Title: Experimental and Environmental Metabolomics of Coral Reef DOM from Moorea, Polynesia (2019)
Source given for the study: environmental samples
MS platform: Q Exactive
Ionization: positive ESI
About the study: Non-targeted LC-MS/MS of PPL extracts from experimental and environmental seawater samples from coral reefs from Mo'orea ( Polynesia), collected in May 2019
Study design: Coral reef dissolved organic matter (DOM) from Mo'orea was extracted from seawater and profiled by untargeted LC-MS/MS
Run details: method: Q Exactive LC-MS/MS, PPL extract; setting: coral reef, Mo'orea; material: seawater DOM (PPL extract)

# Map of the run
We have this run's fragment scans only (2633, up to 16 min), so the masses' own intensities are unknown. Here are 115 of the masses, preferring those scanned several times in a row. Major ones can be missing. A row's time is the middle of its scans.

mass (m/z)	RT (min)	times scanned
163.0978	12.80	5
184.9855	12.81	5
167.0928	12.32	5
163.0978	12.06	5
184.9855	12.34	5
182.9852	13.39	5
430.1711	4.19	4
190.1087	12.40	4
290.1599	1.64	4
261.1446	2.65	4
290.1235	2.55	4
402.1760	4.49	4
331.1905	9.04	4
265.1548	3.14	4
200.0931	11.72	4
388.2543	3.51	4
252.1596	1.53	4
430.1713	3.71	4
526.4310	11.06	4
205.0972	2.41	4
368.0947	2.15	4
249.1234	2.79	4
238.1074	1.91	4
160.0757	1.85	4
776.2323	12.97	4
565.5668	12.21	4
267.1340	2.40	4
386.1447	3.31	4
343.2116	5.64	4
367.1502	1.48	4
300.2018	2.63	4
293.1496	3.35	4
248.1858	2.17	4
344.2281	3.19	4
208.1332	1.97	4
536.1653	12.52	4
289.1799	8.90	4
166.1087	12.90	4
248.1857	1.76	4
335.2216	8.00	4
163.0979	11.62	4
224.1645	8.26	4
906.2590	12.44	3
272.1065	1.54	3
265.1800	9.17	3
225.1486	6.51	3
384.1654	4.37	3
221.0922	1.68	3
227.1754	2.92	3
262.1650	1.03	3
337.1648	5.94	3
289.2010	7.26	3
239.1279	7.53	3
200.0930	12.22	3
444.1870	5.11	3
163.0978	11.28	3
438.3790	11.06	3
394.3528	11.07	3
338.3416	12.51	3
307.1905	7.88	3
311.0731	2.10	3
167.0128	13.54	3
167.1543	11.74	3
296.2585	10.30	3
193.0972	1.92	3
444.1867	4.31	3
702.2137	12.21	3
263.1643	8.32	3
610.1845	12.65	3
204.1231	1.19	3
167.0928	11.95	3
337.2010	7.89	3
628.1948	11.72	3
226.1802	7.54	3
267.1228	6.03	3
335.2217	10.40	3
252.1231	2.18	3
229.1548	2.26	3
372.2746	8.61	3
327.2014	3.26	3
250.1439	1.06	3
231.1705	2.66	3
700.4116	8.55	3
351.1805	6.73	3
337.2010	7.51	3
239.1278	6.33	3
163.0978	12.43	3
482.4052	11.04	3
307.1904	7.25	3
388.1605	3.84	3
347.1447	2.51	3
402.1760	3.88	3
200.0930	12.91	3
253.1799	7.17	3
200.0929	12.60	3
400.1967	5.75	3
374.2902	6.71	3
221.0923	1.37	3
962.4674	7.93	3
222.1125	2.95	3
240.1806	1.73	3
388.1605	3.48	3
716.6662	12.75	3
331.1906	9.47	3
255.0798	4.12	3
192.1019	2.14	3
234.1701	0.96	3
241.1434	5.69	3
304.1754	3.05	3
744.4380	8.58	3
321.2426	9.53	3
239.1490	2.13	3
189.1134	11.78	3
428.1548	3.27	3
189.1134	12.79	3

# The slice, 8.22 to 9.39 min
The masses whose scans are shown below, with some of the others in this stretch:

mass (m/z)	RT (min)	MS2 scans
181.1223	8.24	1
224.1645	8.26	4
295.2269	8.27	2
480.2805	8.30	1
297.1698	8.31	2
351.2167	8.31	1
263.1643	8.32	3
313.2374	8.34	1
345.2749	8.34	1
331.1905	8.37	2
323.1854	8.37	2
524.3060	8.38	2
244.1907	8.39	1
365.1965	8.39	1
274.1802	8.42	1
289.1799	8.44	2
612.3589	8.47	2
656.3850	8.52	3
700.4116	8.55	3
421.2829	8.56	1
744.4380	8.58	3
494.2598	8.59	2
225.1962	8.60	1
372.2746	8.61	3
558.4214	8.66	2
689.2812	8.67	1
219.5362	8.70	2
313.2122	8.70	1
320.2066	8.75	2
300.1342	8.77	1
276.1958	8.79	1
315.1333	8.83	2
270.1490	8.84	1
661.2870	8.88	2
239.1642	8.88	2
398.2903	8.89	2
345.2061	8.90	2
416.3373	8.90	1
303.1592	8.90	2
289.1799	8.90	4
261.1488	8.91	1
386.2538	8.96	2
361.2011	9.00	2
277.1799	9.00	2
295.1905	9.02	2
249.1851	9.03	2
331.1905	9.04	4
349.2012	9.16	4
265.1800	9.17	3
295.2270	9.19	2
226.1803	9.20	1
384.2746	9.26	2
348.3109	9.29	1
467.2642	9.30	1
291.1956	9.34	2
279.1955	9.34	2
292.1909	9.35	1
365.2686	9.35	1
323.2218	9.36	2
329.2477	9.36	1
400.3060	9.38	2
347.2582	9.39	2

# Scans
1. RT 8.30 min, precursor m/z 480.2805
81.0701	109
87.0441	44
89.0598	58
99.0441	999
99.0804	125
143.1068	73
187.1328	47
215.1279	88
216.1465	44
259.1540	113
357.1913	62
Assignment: Likely formula C22H38O10 ([M+NH4]+, ion C22H42NO10+). Confidence 0.98.
Assigned peaks: 259.1540: C13H23O5+; 215.1279: C11H19O4+; 187.1328: C10H19O3+; 143.1068: C8H15O2+; 99.0804: C6H11O+; 99.0441: C5H7O2+; 89.0598: C4H9O2+; 87.0441: C4H7O2+; 81.0701: C6H9+

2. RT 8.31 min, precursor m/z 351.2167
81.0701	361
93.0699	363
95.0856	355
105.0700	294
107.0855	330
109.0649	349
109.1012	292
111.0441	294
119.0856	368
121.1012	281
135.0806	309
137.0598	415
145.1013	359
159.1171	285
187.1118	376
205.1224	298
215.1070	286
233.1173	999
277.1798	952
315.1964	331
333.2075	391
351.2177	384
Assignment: Ion formula C20H31O5+; adduct and structure open. Confidence 1.00.
Assigned peaks: 351.2177: C20H31O5+ precursor; 315.1964: C20H27O3+; 277.1798: C17H25O3+; 233.1173: C14H17O3+; 205.1224: C13H17O2+; 187.1118: C13H15O+; 159.1171: C12H15+; 145.1013: C11H13+; 137.0598: C8H9O2+; 135.0806: C9H11O+; 121.1012: C9H13+; 119.0856: C9H11+; 111.0441: C6H7O2+; 109.1012: C8H13+; 109.0649: C7H9O+; 107.0855: C8H11+; 105.0700: C8H9+; 95.0856: C7H11+; 93.0699: C7H9+; 81.0701: C6H9+

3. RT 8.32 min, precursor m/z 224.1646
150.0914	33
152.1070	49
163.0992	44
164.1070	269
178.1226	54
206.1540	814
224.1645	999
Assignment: Likely formula C13H21NO2 ([M+H]+, ion C13H22NO2+). Confidence 0.86.
Assigned peaks: 224.1645: C13H22NO2+ precursor; 206.1540: C13H20NO+; 178.1226: C11H16NO+; 164.1070: C10H14NO+; 152.1070: C9H14NO+; 150.0914: C9H12NO+

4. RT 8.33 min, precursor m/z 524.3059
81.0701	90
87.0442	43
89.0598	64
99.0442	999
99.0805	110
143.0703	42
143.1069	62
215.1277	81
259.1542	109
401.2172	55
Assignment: Likely formula C24H42O11 ([M+NH4]+, ion C24H46NO11+). Confidence 0.94.
Assigned peaks: 259.1542: C13H23O5+; 215.1277: C11H19O4+; 143.1069: C8H15O2+; 143.0703: C7H11O3+; 99.0805: C6H11O+; 99.0442: C5H7O2+; 89.0598: C4H9O2+; 87.0442: C4H7O2+; 81.0701: C6H9+

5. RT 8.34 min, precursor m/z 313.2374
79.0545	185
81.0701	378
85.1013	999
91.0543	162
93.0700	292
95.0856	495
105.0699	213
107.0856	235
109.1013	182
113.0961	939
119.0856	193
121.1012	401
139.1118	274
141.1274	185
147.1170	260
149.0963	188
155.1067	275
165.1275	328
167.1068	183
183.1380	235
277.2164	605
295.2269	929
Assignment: Ion formula C18H33O4+; adduct and structure open. Confidence 0.99.
Assigned peaks: 295.2269: C18H31O3+; 277.2164: C18H29O2+; 183.1380: C11H19O2+; 167.1068: C10H15O2+; 165.1275: C11H17O+; 155.1067: C9H15O2+; 149.0963: C10H13O+; 147.1170: C11H15+; 141.1274: C9H17O+; 139.1118: C9H15O+; 121.1012: C9H13+; 119.0856: C9H11+; 113.0961: C7H13O+; 109.1013: C8H13+; 107.0856: C8H11+; 105.0699: C8H9+; 95.0856: C7H11+; 93.0700: C7H9+; 91.0543: C7H7+; 85.1013: C6H13+; 81.0701: C6H9+; 79.0545: C6H7+
Chance of each structure for C18H32O4 [M+H]+: 10,12-dioxooctadecanoic acid, CCCCCCC(=O)CC(=O)CCCCCCCCC(=O)O 13%; none of these 87%

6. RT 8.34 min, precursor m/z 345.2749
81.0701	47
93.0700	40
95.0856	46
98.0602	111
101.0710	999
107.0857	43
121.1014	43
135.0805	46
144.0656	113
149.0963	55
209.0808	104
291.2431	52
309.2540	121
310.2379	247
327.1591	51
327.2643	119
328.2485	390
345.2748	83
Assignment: Likely formula C18H36N2O4 ([M+H]+, ion C18H37N2O4+). Confidence 0.99.
Assigned peaks: 345.2748: C18H37N2O4+ precursor; 328.2485: C18H34NO4+; 327.2643: C18H35N2O3+; 310.2379: C18H32NO3+; 309.2540: C18H33N2O2+; 291.2431: C18H31N2O+; 149.0963: C10H13O+; 144.0656: C6H10NO3+; 135.0805: C9H11O+; 121.1014: C9H13+; 107.0857: C8H11+; 101.0710: C4H9N2O+; 98.0602: C5H8NO+; 95.0856: C7H11+; 93.0700: C7H9+; 81.0701: C6H9+
Chance of each structure for C18H36N2O4 [M+H]+: 3-hydroxytridecanoyl ornithine, CCCCCCCCCCC(O)CC(=O)NC(CCCN)C(=O)O 22%; CCCCCCCCCCCC(O)CC(=O)NC(CCN)C(=O)O (in silico) 16%; none of these 62%

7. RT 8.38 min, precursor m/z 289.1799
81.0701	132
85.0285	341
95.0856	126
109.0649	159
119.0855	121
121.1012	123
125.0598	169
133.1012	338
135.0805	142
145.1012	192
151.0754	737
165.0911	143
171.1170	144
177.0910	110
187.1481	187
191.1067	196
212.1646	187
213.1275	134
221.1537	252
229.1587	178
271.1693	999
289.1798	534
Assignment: Ion formula C18H25O3+; adduct and structure open. Confidence 1.00.
Assigned peaks: 289.1798: C18H25O3+ precursor; 271.1693: C18H23O2+; 229.1587: C16H21O+; 221.1537: C14H21O2+; 213.1275: C15H17O+; 191.1067: C12H15O2+; 187.1481: C14H19+; 177.0910: C11H13O2+; 171.1170: C13H15+; 165.0911: C10H13O2+; 151.0754: C9H11O2+; 145.1012: C11H13+; 135.0805: C9H11O+; 133.1012: C10H13+; 125.0598: C7H9O2+; 121.1012: C9H13+; 119.0855: C9H11+; 109.0649: C7H9O+; 95.0856: C7H11+; 85.0285: C4H5O2+; 81.0701: C6H9+

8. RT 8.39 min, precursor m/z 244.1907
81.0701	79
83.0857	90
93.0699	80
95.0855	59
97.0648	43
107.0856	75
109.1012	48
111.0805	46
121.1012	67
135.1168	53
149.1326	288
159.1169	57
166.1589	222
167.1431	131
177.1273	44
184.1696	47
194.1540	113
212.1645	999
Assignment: Likely formula C13H25NO3 ([M+H]+, ion C13H26NO3+). Confidence 1.00. Class: Fatty Acyls.
Assigned peaks: 212.1645: C12H22NO2+; 194.1540: C12H20NO+; 184.1696: C11H22NO+; 177.1273: C12H17O+; 167.1431: C11H19O+; 166.1589: C11H20N+; 159.1169: C12H15+; 149.1326: C11H17+; 135.1168: C10H15+; 121.1012: C9H13+; 111.0805: C7H11O+; 109.1012: C8H13+; 107.0856: C8H11+; 97.0648: C6H9O+; 95.0855: C7H11+; 93.0699: C7H9+; 83.0857: C6H11+; 81.0701: C6H9+

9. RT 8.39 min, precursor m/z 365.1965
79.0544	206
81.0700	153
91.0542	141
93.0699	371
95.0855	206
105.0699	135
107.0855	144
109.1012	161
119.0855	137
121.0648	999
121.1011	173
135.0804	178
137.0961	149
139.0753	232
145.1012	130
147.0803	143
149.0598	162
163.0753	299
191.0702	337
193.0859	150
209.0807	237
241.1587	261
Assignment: Likely formula C20H28O6 ([M+H]+, ion C20H29O6+). Confidence 0.83.
Assigned peaks: 241.1587: C17H21O+; 209.0807: C11H13O4+; 193.0859: C11H13O3+; 191.0702: C11H11O3+; 163.0753: C10H11O2+; 149.0598: C9H9O2+; 147.0803: C10H11O+; 145.1012: C11H13+; 139.0753: C8H11O2+; 137.0961: C9H13O+; 135.0804: C9H11O+; 121.1011: C9H13+; 121.0648: C8H9O+; 119.0855: C9H11+; 109.1012: C8H13+; 107.0855: C8H11+; 105.0699: C8H9+; 95.0855: C7H11+; 93.0699: C7H9+; 91.0542: C7H7+; 81.0700: C6H9+; 79.0544: C6H7+

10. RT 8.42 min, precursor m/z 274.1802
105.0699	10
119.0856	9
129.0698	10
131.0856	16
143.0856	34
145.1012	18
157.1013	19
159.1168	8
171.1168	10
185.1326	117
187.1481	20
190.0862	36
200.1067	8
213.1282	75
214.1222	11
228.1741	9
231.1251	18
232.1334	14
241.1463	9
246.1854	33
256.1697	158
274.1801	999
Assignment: Likely formula C17H23NO2 ([M+H]+, ion C17H24NO2+). Confidence 0.72.
Assigned peaks: 274.1801: C17H24NO2+ precursor; 256.1697: C17H22NO+; 246.1854: C16H24NO+; 232.1334: C14H18NO2+; 231.1251: C14H17NO2+•; 228.1741: C16H22N+; 214.1222: C14H16NO+; 213.1282: C15H17O+; 200.1067: C13H14NO+; 190.0862: C11H12NO2+; 187.1481: C14H19+; 185.1326: C14H17+; 171.1168: C13H15+; 159.1168: C12H15+; 157.1013: C12H13+; 145.1012: C11H13+; 143.0856: C11H11+; 131.0856: C10H11+; 129.0698: C10H9+; 119.0856: C9H11+; 105.0699: C8H9+
Chance of each structure for C17H23NO2 [M+H]+: C=C1CCCC2(C)C=C3C(=C(C)C(=O)N3CCO)CC12 31%; none of these 69%

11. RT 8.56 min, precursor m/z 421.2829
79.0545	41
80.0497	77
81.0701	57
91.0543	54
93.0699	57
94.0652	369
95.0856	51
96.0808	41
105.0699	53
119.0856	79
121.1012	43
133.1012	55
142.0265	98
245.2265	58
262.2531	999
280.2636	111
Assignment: Likely formula C20H41N2O5P ([M+H]+, ion C20H42N2O5P+). Confidence 0.98. Class: Organic phosphoric acids and derivatives.
Assigned peaks: 280.2636: C18H34NO+; 262.2531: C18H32N+; 245.2265: C18H29+; 142.0265: C2H9NO4P+; 133.1012: C10H13+; 121.1012: C9H13+; 119.0856: C9H11+; 105.0699: C8H9+; 96.0808: C6H10N+; 95.0856: C7H11+; 94.0652: C6H8N+; 93.0699: C7H9+; 91.0543: C7H7+; 81.0701: C6H9+; 80.0497: C5H6N+; 79.0545: C6H7+
Chance of each structure for C20H41N2O5P [M+H]+: CCCCCCCCCC=CCCC=CC(O)C(N)COP(=O)(O)OCCN (in silico) 16%; none of these 84%

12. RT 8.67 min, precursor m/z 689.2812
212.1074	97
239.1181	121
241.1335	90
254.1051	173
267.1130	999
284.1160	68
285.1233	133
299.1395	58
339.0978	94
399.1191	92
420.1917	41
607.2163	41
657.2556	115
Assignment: Best ion formula, uncertain: C36H41N4O10+. Confidence 0.69.
Assigned peaks: 657.2556: C35H37N4O9+; 420.1917: C24H26N3O4+; 399.1191: C20H19N2O7+; 339.0978: C18H15N2O5+; 299.1395: C17H19N2O3+; 285.1233: C16H17N2O3+; 267.1130: C16H15N2O2+; 254.1051: C15H14N2O2+•; 241.1335: C15H17N2O+; 239.1181: C15H15N2O+; 212.1074: C14H14NO+

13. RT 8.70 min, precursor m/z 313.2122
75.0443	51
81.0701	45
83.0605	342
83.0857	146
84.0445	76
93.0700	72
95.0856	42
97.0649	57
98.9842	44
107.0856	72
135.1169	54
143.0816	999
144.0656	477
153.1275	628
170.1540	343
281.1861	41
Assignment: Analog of FA 10:1 amide of glutamine; mass difference +14.0157, +CH2. That gives C16H28N2O4 ([M+H]+). The scaffold is a hypothesis.
Assigned peaks: 170.1540: C10H20NO+; 153.1275: C10H17O+; 144.0656: C6H10NO3+; 143.0816: C6H11N2O2+; 135.1169: C10H15+; 107.0856: C8H11+; 97.0649: C6H9O+; 95.0856: C7H11+; 93.0700: C7H9+; 84.0445: C4H6NO+; 83.0857: C6H11+; 83.0605: C4H7N2+; 81.0701: C6H9+

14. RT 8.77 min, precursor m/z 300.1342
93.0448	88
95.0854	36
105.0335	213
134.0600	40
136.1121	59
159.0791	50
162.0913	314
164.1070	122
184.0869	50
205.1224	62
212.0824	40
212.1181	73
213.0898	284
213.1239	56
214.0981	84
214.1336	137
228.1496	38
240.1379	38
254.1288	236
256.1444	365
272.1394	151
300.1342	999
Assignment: Likely formula C16H17N3O3 ([M+H]+, ion C16H18N3O3+). Confidence 0.91.
Assigned peaks: 300.1342: C16H18N3O3+ precursor; 272.1394: C15H18N3O2+; 256.1444: C15H18N3O+; 254.1288: C15H16N3O+; 228.1496: C14H18N3+; 214.1336: C13H16N3+; 214.0981: C12H12N3O+; 213.0898: C12H11N3O+•; 212.1181: C13H14N3+; 212.0824: C12H10N3O+; 205.1224: C13H17O2+; 184.0869: C11H10N3+; 164.1070: C10H14NO+; 162.0913: C10H12NO+; 159.0791: C9H9N3+•; 136.1121: C9H14N+; 134.0600: C8H8NO+; 105.0335: C7H5O+; 95.0854: C7H11+; 93.0448: C5H5N2+

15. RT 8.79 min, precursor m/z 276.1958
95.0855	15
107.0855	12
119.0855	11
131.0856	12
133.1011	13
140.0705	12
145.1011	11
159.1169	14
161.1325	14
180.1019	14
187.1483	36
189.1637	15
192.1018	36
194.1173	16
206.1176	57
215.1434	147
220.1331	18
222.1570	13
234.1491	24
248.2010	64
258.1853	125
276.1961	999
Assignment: Ion formula C17H26NO2+; adduct and structure open. Confidence 1.00.
Assigned peaks: 276.1961: C17H26NO2+ precursor; 258.1853: C17H24NO+; 248.2010: C16H26NO+; 234.1491: C14H20NO2+; 220.1331: C13H18NO2+; 215.1434: C15H19O+; 206.1176: C12H16NO2+; 194.1173: C11H16NO2+; 192.1018: C11H14NO2+; 189.1637: C14H21+; 187.1483: C14H19+; 180.1019: C10H14NO2+; 161.1325: C12H17+; 159.1169: C12H15+; 145.1011: C11H13+; 140.0705: C7H10NO2+; 133.1011: C10H13+; 131.0856: C10H11+; 119.0855: C9H11+; 107.0855: C8H11+; 95.0855: C7H11+

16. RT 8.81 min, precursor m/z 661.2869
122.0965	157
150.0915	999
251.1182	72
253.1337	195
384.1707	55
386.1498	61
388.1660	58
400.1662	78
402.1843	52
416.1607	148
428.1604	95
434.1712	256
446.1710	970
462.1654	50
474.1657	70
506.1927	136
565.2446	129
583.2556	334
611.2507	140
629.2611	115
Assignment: Likely formula C35H40N4O9 ([M+H]+, ion C35H41N4O9+). Confidence 1.00. Class: Tetrapyrroles and derivatives.
Assigned peaks: 629.2611: C34H37N4O8+; 611.2507: C34H35N4O7+; 583.2556: C33H35N4O6+; 506.1927: C27H28N3O7+; 474.1657: C26H24N3O6+; 462.1654: C25H24N3O6+; 446.1710: C25H24N3O5+; 434.1712: C24H24N3O5+; 428.1604: C25H22N3O4+; 416.1607: C24H22N3O4+; 400.1662: C24H22N3O3+; 388.1660: C23H22N3O3+; 386.1498: C23H20N3O3+; 384.1707: C24H22N3O2+; 253.1337: C16H17N2O+; 251.1182: C16H15N2O+; 150.0915: C9H12NO+; 122.0965: C8H12N+

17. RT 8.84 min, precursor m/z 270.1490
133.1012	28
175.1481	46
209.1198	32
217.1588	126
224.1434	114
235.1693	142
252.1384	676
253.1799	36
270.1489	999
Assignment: Ion formula C17H20NO2+; adduct and structure open. Confidence 0.99.
Assigned peaks: 270.1489: C17H20NO2+ precursor; 252.1384: C17H18NO+; 224.1434: C16H18N+; 133.1012: C10H13+

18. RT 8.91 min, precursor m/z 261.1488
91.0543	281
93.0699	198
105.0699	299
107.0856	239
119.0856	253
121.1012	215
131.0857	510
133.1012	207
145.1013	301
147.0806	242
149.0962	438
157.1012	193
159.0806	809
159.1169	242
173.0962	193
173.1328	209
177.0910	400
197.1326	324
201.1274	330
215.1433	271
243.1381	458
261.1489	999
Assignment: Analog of Damsin (C=C1C(=O)OC2C1CCC(C)C1CCC(=O)C12C); mass difference +12.0000, +C. So [M+H]+ of C16H20O3. Treat the relationship as a lead only.
Assigned peaks: 261.1489: C16H21O3+ precursor; 243.1381: C16H19O2+; 215.1433: C15H19O+; 201.1274: C14H17O+; 197.1326: C15H17+; 173.1328: C13H17+; 173.0962: C12H13O+; 159.1169: C12H15+; 159.0806: C11H11O+; 157.1012: C12H13+; 149.0962: C10H13O+; 147.0806: C10H11O+; 145.1013: C11H13+; 133.1012: C10H13+; 131.0857: C10H11+; 121.1012: C9H13+; 119.0856: C9H11+; 107.0856: C8H11+; 105.0699: C8H9+; 93.0699: C7H9+; 91.0543: C7H7+

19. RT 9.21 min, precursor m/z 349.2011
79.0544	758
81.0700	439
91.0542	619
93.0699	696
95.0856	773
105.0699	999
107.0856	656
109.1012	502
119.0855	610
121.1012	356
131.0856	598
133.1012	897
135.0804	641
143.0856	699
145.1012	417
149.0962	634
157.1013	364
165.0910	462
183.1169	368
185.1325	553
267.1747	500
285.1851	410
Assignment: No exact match. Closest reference: 7-hydroxy-1,4a-dimethyl-9-oxo-7-propan-2-yl-2,3,4,4b,5,6,10,10a-octahydrophenanthrene-1-carboxylic acid, CC(C)C1(O)C=C2C(=O)CC3C(C)(C(=O)O)CCCC3(C)C2CC1 ([M+H]+ 335.2217), shifted by +13.9793 (+O -H2). Ion C20H29O5+, neutral C20H28O5. The link is tentative.
Assigned peaks: 185.1325: C14H17+; 183.1169: C14H15+; 157.1013: C12H13+; 149.0962: C10H13O+; 145.1012: C11H13+; 143.0856: C11H11+; 135.0804: C9H11O+; 133.1012: C10H13+; 131.0856: C10H11+; 121.1012: C9H13+; 119.0855: C9H11+; 109.1012: C8H13+; 107.0856: C8H11+; 105.0699: C8H9+; 95.0856: C7H11+; 93.0699: C7H9+; 91.0542: C7H7+; 81.0700: C6H9+; 79.0544: C6H7+

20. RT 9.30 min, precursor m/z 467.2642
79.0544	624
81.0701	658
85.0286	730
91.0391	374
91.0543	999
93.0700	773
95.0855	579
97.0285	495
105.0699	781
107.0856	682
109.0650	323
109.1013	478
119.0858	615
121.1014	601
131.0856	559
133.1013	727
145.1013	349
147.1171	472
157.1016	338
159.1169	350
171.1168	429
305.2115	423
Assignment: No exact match. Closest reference: a known compound, COC1OC(O)C2(CCC3(O2)C(C)CC2OC(=O)C4(C)CCCC3(C)C24)C1O ([M+H]+ 397.2221), shifted by +70.0419 (+C4H6O). Likely C25H38O8, observed as [M+H]+. The formula is firmer than the structure.
Assigned peaks: 171.1168: C13H15+; 159.1169: C12H15+; 157.1016: C12H13+; 147.1171: C11H15+; 145.1013: C11H13+; 133.1013: C10H13+; 131.0856: C10H11+; 121.1014: C9H13+; 119.0858: C9H11+; 109.1013: C8H13+; 109.0650: C7H9O+; 107.0856: C8H11+; 105.0699: C8H9+; 95.0855: C7H11+; 93.0700: C7H9+; 91.0543: C7H7+; 81.0701: C6H9+; 79.0544: C6H7+

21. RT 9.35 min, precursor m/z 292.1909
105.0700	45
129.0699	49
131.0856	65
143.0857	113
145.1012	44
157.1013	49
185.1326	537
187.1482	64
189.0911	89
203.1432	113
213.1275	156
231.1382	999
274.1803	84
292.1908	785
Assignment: Ion formula C17H26NO3+; adduct and structure open. Confidence 0.98.
Assigned peaks: 292.1908: C17H26NO3+ precursor; 274.1803: C17H24NO2+; 231.1382: C15H19O2+; 213.1275: C15H17O+; 203.1432: C14H19O+; 189.0911: C12H13O2+; 187.1482: C14H19+; 185.1326: C14H17+; 157.1013: C12H13+; 145.1012: C11H13+; 143.0857: C11H11+; 131.0856: C10H11+; 129.0699: C10H9+; 105.0700: C8H9+

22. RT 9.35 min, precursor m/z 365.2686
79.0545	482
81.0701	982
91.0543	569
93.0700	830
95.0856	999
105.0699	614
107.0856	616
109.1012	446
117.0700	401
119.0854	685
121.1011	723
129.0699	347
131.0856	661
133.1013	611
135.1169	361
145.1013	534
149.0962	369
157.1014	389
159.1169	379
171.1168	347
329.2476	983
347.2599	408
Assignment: Likely formula C22H36O4 ([M+H]+, ion C22H37O4+). Confidence 0.75.
Assigned peaks: 329.2476: C22H33O2+; 171.1168: C13H15+; 159.1169: C12H15+; 157.1014: C12H13+; 149.0962: C10H13O+; 145.1013: C11H13+; 135.1169: C10H15+; 133.1013: C10H13+; 131.0856: C10H11+; 129.0699: C10H9+; 121.1011: C9H13+; 119.0854: C9H11+; 117.0700: C9H9+; 109.1012: C8H13+; 107.0856: C8H11+; 105.0699: C8H9+; 95.0856: C7H11+; 93.0700: C7H9+; 91.0543: C7H7+; 81.0701: C6H9+; 79.0545: C6H7+

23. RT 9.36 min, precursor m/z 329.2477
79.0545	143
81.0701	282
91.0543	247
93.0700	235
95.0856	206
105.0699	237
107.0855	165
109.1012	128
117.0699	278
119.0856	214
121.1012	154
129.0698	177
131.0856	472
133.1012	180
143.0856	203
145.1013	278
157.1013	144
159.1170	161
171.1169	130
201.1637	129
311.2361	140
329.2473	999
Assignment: Elutes with scan 22, and together they fit one molecule, C22H36O4, as [M+H]+ there and [M+H-2H2O]+ here. So this ion is probably C22H33O2+.
Assigned peaks: 329.2473: C22H33O2+ precursor; 311.2361: C22H31O+; 201.1637: C15H21+; 171.1169: C13H15+; 159.1170: C12H15+; 157.1013: C12H13+; 145.1013: C11H13+; 143.0856: C11H11+; 133.1012: C10H13+; 131.0856: C10H11+; 129.0698: C10H9+; 121.1012: C9H13+; 119.0856: C9H11+; 117.0699: C9H9+; 109.1012: C8H13+; 107.0855: C8H11+; 105.0699: C8H9+; 95.0856: C7H11+; 93.0700: C7H9+; 91.0543: C7H7+; 81.0701: C6H9+; 79.0545: C6H7+

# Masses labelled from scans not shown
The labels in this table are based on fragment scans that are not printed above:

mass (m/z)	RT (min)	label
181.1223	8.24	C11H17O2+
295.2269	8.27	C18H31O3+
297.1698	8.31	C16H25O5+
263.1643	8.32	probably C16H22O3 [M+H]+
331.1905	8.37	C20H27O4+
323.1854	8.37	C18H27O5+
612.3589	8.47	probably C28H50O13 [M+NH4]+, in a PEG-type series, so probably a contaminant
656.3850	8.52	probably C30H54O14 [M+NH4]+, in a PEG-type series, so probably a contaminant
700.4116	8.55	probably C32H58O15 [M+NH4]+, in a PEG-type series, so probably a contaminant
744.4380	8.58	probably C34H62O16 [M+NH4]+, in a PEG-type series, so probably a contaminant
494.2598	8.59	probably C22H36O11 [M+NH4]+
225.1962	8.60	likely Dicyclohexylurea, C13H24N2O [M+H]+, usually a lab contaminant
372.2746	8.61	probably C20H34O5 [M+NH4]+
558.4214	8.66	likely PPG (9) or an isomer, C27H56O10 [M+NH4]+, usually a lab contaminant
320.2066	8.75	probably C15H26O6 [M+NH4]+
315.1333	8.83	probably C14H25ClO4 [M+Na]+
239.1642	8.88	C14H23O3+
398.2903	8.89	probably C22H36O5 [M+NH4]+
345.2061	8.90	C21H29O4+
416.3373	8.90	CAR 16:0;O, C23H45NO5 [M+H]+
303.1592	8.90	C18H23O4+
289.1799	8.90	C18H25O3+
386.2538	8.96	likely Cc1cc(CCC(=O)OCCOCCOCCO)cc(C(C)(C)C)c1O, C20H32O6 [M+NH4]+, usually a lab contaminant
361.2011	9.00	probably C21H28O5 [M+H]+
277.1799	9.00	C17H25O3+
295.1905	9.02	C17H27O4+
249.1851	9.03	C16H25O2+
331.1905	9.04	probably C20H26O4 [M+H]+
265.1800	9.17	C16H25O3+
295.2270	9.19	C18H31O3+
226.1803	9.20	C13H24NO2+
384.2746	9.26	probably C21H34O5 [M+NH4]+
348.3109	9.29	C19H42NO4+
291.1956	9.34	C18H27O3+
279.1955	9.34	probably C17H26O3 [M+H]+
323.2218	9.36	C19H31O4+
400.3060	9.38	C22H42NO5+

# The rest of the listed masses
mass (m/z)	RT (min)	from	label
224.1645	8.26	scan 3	probably C13H21NO2 [M+H]+
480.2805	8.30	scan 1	probably C22H38O10 [M+NH4]+, in a PEG-type series, so probably a contaminant
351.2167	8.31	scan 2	C20H31O5+
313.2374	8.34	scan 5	C18H33O4+
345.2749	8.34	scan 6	probably C18H36N2O4 [M+H]+
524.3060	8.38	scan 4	probably C24H42O11 [M+NH4]+, in a PEG-type series, so probably a contaminant
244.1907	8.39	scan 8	probably C13H25NO3 [M+H]+
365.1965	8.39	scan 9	probably C20H28O6 [M+H]+
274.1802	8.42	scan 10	probably C17H23NO2 [M+H]+
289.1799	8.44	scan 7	C18H25O3+
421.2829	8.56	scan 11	probably C20H41N2O5P [M+H]+
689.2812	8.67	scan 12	tentatively C36H41N4O10+
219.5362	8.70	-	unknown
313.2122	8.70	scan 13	probably C16H28N2O4 [M+H]+
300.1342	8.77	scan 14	probably C16H17N3O3 [M+H]+
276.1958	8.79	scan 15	C17H26NO2+
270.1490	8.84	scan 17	C17H20NO2+
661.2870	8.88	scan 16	probably C35H40N4O9 [M+H]+
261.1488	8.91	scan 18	probably C16H20O3 [M+H]+
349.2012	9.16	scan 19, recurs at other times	probably C20H28O5 [M+H]+ (perhaps background, or a peak's tail)
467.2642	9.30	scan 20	probably C25H38O8 [M+H]+
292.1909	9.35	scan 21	C17H26NO3+
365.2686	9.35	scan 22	probably C22H36O4 [M+H]+
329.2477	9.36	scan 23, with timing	probably [M+H-2H2O]+ of the molecule that gives 365.2686 (C22H36O4)
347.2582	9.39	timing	probably [M+H-H2O]+ of the molecule that gives 365.2686 (C22H36O4)

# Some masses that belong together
- At 9.35 min, 3 masses probably come from one molecule, C22H36O4: 365.2686 [M+H]+, 347.2582 [M+H-H2O]+ and 329.2477 [M+H-2H2O]+.